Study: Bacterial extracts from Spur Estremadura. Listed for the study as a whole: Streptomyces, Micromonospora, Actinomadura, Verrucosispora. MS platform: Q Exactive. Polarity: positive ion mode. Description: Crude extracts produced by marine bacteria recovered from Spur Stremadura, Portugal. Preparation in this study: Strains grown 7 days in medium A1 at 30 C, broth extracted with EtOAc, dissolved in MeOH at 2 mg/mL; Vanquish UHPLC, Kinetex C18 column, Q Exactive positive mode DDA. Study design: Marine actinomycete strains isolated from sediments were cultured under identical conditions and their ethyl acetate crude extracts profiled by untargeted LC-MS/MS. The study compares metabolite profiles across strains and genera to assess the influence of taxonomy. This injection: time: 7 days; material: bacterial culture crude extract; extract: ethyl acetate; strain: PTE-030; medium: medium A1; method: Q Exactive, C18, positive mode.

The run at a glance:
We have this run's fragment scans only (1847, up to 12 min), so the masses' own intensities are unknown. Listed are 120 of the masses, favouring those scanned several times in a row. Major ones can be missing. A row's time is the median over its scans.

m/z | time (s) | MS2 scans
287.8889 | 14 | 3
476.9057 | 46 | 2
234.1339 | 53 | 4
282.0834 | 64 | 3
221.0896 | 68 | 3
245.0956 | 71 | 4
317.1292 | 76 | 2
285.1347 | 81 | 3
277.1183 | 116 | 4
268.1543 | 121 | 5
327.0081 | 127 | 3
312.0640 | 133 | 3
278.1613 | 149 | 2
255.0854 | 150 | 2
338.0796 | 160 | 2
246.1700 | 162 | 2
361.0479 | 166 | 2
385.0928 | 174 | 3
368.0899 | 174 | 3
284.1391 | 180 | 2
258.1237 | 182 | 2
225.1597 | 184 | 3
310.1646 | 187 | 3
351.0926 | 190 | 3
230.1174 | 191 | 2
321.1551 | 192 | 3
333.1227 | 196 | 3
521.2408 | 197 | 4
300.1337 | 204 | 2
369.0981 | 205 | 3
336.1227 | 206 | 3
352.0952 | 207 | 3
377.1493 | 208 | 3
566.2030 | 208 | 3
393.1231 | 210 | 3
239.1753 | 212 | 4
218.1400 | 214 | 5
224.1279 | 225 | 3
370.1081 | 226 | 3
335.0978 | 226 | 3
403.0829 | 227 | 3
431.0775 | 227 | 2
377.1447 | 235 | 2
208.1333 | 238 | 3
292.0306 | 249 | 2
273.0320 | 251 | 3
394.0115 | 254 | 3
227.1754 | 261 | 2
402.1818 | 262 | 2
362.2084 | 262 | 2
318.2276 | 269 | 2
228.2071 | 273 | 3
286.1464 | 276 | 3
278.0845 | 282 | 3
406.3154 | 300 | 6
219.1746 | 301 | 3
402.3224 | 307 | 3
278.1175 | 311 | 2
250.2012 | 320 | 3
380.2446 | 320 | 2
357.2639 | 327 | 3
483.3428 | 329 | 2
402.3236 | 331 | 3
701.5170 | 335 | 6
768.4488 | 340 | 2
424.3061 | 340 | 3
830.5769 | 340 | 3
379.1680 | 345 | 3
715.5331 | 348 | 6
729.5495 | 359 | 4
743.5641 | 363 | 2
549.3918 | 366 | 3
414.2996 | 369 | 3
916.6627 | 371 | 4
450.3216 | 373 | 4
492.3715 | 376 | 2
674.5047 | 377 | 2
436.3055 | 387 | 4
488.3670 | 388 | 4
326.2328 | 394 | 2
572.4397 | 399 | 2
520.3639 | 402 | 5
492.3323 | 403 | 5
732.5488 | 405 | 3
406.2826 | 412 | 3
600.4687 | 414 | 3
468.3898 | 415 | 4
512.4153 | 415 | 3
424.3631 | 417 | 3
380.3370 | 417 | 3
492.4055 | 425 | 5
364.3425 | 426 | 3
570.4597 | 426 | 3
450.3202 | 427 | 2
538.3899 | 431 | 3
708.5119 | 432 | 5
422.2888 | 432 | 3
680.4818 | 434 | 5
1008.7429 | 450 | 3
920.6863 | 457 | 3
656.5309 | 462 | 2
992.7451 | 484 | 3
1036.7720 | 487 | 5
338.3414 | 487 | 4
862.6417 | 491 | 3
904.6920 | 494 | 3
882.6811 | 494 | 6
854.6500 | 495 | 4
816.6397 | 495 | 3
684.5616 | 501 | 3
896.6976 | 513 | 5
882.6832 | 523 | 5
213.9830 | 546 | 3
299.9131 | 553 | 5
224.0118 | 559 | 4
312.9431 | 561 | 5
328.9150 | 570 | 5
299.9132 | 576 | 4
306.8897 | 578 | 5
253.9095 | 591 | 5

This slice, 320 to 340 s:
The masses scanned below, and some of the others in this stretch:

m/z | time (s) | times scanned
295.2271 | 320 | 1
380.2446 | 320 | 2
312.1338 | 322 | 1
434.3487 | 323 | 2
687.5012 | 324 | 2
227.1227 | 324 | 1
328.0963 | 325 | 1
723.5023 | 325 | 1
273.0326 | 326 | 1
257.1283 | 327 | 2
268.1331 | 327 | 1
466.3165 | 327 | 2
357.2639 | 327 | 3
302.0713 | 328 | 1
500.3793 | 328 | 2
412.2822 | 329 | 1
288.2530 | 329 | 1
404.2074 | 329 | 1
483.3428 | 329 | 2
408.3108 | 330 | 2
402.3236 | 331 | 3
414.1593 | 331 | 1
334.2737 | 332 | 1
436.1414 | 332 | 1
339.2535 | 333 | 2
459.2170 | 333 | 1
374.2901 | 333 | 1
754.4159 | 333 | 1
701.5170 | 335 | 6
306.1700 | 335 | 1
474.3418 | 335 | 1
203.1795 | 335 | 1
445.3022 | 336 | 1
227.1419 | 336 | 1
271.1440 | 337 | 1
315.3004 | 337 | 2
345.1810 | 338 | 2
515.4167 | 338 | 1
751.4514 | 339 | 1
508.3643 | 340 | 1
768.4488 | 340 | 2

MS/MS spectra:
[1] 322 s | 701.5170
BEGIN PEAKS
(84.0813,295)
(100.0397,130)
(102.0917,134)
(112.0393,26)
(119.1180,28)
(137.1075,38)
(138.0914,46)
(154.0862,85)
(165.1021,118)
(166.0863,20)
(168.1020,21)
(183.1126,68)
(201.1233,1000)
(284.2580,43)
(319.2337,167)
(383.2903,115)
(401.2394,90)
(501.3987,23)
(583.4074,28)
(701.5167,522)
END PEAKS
C35H69N6O8+; most likely C35H68N6O8 as [M+H]+. No structure assigned. Class: Fatty Acyls.
Possible structures for C35H68N6O8 [M+H]+ (probability): 0.12 CC(C)CCCCCCCCC(=O)N(O)CCCCCNC(=O)CCC(=O)N(O)CCCCCNC(=O)CCC(=O)N(O)CCCCCN (in silico); 0.07 CCCCCCCCCCCC(=O)N(O)CCCCCNC(=O)CCC(=O)N(O)CCCCCNC(=O)CCC(=O)N(O)CCCCCN (in silico); 0.81 other

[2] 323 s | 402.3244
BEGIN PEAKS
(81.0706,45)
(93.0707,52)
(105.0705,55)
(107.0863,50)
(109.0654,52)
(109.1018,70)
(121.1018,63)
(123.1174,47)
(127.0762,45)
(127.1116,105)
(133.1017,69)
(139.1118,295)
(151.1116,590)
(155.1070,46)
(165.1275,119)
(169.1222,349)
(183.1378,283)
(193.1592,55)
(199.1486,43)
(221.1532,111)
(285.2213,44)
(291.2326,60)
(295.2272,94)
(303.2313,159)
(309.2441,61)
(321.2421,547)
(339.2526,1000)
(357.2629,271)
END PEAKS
Composition C22H44NO5+; not identified further.

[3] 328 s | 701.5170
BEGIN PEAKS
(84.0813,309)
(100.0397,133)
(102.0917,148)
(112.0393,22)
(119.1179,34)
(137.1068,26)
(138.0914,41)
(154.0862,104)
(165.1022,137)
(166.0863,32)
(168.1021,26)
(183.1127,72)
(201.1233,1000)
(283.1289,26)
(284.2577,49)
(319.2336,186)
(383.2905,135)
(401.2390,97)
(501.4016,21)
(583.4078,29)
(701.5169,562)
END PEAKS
C35H69N6O8+; most likely C35H68N6O8 as [M+H]+. No structure assigned. Class: Fatty Acyls.
Possible structures for C35H68N6O8 [M+H]+ (probability): 0.12 CC(C)CCCCCCCCC(=O)N(O)CCCCCNC(=O)CCC(=O)N(O)CCCCCNC(=O)CCC(=O)N(O)CCCCCN (in silico); 0.07 CCCCCCCCCCCC(=O)N(O)CCCCCNC(=O)CCC(=O)N(O)CCCCCNC(=O)CCC(=O)N(O)CCCCCN (in silico); 0.81 other

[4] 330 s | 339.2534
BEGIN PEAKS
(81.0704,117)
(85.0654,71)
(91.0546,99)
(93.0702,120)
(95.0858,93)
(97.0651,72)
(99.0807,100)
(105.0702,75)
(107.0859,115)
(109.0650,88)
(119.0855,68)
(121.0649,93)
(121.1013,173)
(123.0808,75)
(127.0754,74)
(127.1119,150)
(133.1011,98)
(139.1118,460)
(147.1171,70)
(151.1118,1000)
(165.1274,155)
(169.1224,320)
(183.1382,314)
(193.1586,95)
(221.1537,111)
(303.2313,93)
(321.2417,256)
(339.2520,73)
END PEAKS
Composition C20H35O4+; not identified further.

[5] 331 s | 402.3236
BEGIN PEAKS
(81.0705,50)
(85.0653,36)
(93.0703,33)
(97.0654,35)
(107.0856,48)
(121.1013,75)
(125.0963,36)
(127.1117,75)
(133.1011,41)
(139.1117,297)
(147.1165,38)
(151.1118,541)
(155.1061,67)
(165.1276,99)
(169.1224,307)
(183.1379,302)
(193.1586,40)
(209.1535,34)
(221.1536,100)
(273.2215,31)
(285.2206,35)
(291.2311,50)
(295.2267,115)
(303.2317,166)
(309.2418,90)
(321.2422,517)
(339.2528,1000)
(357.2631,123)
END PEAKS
Peaks explained: 339.2528 C20H35O4+, 321.2422 C20H33O3+, 169.1224 C10H17O2+, 151.1118 C10H15O+. Composition C22H44NO5+; not identified further.

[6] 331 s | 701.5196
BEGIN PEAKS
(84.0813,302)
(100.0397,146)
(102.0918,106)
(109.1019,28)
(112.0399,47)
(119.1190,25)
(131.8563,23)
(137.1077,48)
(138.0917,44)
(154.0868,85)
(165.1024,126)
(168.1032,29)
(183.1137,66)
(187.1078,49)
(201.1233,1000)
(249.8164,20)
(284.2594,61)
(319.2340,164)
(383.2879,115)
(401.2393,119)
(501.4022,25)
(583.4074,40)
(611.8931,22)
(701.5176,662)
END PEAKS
C35H69N6O8+; most likely C35H68N6O8 as [M+H]+. No structure assigned. Class: Fatty Acyls.
Possible structures for C35H68N6O8 [M+H]+ (probability): 0.12 CC(C)CCCCCCCCC(=O)N(O)CCCCCNC(=O)CCC(=O)N(O)CCCCCNC(=O)CCC(=O)N(O)CCCCCN (in silico); 0.07 CCCCCCCCCCCC(=O)N(O)CCCCCNC(=O)CCC(=O)N(O)CCCCCNC(=O)CCC(=O)N(O)CCCCCN (in silico); 0.81 other

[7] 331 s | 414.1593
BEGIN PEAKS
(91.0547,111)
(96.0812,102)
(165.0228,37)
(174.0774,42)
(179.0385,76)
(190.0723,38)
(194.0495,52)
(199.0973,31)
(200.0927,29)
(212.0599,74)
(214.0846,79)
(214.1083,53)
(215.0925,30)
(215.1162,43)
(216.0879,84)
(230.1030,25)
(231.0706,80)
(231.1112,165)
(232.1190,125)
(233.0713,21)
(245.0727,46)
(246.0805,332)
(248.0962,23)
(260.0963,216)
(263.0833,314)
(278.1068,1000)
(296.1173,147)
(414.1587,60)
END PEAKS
By mass alone: 96.0812 C6H10N+, 91.0547 C7H7+.

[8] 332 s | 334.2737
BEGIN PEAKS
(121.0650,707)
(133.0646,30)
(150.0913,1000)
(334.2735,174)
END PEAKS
Peaks explained: 150.0913 C9H12NO+, 121.0650 C8H9O+. C21H36NO2+; most likely C21H35NO2 as [M+H]+. No structure assigned. Class: Phenols.
Possible structures for C21H35NO2 [M+H]+ (probability): 0.12 CCCCCCCCCCC(=O)CCNCCc1ccc(O)cc1 (in silico); 0.88 other

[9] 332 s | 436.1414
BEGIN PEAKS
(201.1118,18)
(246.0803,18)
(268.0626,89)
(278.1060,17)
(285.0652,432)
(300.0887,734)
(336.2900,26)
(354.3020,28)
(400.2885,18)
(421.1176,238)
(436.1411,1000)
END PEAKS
Formula candidates: C21H26NO7S+, score 0.40.

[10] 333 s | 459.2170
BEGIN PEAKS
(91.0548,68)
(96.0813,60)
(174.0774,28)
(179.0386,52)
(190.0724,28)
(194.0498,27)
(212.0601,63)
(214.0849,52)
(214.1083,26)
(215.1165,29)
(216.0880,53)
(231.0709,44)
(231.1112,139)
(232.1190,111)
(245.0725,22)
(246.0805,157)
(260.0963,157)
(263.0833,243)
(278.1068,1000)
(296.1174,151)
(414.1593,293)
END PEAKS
Losses from the precursor: C2H7N to 414.1593. By mass alone: 96.0813 C6H10N+, 91.0548 C7H7+.

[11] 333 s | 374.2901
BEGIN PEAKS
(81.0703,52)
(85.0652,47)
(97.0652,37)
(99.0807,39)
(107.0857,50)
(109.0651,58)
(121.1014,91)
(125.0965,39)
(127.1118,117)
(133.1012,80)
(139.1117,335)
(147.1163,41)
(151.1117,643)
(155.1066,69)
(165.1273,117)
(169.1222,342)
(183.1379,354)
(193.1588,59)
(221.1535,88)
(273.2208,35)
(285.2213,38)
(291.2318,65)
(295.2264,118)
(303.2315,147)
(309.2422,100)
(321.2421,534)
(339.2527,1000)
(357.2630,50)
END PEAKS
Fragments: 339.2527 C20H35O4+, 321.2421 C20H33O3+, 183.1379 C11H19O2+, 169.1222 C10H17O2+, 151.1117 C10H15O+, 139.1117 C9H15O+. C20H40NO5+; most likely C20H36O5 as [M+NH4]+. No structure assigned.

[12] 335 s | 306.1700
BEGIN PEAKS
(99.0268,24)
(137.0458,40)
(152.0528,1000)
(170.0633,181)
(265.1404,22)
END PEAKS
Ion formula probably C17H24NO4+. Another ion of the same compound would help confirm this. Some main peaks are unassigned, so the spectrum may be mixed.

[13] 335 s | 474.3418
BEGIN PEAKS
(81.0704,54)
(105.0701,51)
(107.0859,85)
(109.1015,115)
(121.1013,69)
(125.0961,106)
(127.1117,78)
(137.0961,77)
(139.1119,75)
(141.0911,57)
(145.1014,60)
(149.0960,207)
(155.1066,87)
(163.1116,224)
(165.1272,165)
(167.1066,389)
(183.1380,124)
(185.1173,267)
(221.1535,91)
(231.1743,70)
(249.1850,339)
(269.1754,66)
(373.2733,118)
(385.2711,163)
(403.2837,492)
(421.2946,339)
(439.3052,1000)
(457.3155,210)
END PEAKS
C25H48NO7+; most likely C25H44O7 as [M+NH4]+. No structure assigned.

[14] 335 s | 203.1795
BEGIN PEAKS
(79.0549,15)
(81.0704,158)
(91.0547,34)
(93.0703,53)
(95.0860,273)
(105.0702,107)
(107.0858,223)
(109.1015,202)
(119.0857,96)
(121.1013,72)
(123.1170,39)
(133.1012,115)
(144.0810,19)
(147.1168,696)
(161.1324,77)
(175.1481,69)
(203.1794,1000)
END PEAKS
Composition C15H23+; not identified further.

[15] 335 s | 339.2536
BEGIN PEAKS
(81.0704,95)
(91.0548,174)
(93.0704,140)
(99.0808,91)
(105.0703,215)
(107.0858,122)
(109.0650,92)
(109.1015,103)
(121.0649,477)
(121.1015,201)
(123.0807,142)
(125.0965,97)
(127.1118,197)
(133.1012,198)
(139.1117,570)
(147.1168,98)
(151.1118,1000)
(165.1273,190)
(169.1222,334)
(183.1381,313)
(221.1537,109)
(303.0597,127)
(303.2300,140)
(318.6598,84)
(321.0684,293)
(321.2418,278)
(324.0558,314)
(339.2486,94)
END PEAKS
Comes out with scan 11, and together they fit one molecule, C20H36O5, as [M+NH4]+ there and [M+H-H2O]+ here. The ion is then C20H35O4+.

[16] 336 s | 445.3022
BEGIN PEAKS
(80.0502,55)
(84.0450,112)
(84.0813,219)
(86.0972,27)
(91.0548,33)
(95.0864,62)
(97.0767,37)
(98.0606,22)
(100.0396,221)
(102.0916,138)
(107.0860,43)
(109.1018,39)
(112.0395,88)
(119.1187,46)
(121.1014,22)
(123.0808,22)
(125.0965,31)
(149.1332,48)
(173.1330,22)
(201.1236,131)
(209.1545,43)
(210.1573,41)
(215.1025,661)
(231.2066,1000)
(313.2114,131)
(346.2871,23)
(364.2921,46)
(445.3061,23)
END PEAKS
Formula candidates: C21H41N4O6+, score 0.19. By mass alone: 112.0395 C5H6NO2+, 102.0916 C5H12NO+, 100.0396 C4H6NO2+, 84.0813 C5H10N+, 84.0450 C4H6NO+.

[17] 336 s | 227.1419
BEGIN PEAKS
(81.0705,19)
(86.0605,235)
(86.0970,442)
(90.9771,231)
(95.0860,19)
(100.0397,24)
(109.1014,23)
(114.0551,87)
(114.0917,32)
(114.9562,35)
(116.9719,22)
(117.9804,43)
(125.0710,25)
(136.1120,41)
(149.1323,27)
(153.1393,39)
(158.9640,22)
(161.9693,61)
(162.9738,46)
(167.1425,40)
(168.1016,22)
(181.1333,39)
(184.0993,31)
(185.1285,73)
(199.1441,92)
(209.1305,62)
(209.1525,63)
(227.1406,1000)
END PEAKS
Losses from the precursor: H2O to 209.1305. By mass alone: 149.1323 C11H17+, 109.1014 C8H13+.

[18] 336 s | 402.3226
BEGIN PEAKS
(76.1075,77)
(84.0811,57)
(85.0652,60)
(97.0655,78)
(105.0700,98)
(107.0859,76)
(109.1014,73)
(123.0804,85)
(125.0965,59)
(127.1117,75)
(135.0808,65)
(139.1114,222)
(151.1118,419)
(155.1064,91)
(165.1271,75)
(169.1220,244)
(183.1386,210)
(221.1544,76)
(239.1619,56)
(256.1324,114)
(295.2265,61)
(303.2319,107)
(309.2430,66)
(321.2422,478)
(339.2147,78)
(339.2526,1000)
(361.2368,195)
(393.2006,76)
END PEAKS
Assigned product ions: 339.2526 C20H35O4+, 321.2422 C20H33O3+. Composition C22H44NO5+; not identified further.

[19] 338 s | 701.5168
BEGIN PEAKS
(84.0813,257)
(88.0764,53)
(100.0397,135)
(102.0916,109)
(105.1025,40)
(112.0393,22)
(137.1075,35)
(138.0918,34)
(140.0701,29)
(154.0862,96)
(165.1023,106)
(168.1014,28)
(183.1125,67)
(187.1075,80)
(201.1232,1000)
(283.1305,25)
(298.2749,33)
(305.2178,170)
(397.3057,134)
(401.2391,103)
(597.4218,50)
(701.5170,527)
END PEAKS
C35H69N6O8+; most likely C35H68N6O8 as [M+H]+. No structure assigned. Class: Fatty Acyls. A better scan would help confirm this.
Possible structures for C35H68N6O8 [M+H]+ (probability): 0.10 CC(C)CCCCCCCCC(=O)N(O)CCCCCNC(=O)CCC(=O)N(O)CCCCCNC(=O)CCC(=O)N(O)CCCCCN (in silico); 0.06 CCCCCCCCCCCC(=O)N(O)CCCCCNC(=O)CCC(=O)N(O)CCCCCNC(=O)CCC(=O)N(O)CCCCCN (in silico); 0.84 other

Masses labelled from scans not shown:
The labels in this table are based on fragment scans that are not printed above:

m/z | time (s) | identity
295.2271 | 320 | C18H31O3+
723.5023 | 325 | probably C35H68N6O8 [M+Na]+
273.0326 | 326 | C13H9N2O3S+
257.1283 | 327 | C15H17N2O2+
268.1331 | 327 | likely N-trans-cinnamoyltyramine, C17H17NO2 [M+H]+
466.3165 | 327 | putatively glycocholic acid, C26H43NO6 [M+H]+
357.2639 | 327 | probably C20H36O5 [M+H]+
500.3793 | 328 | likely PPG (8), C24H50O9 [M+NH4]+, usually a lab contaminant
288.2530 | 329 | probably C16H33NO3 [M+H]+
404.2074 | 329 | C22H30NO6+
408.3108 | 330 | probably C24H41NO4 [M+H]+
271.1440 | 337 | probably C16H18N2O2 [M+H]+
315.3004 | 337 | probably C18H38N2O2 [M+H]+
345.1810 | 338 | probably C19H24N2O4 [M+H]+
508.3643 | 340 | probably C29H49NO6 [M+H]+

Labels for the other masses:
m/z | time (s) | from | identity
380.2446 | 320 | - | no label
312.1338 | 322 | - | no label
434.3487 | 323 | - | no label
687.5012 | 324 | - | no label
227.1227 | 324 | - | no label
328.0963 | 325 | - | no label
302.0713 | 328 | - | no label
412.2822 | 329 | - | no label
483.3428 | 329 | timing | probably [M+NH4]+ of the molecule that gives 466.3165 (putatively glycocholic acid)
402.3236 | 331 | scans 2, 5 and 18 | C22H44NO5+
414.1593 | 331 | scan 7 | no label
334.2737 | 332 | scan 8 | probably C21H35NO2 [M+H]+
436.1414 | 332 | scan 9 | no label
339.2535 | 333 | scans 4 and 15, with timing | probably [M+H-H2O]+ of the molecule that gives 374.2901 (C20H36O5)
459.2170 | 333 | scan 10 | no label
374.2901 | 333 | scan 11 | probably C20H36O5 [M+NH4]+
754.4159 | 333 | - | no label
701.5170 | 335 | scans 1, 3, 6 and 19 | probably C35H68N6O8 [M+H]+
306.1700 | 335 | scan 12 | tentatively C17H24NO4+ (the spectrum may be mixed)
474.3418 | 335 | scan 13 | probably C25H44O7 [M+NH4]+
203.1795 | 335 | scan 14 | C15H23+
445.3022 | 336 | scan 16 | no label
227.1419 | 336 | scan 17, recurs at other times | no label (perhaps background, or a peak's tail)
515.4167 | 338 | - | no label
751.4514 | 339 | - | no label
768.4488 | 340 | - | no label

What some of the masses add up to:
- At 327 s, 2 masses probably come from one molecule, putatively glycocholic acid (C26H43NO6): 466.3165 [M+H]+ and 483.3428 [M+NH4]+.
- At 333 s, 2 masses probably come from one molecule, C20H36O5: 374.2901 [M+NH4]+ and 339.2535 [M+H-H2O]+.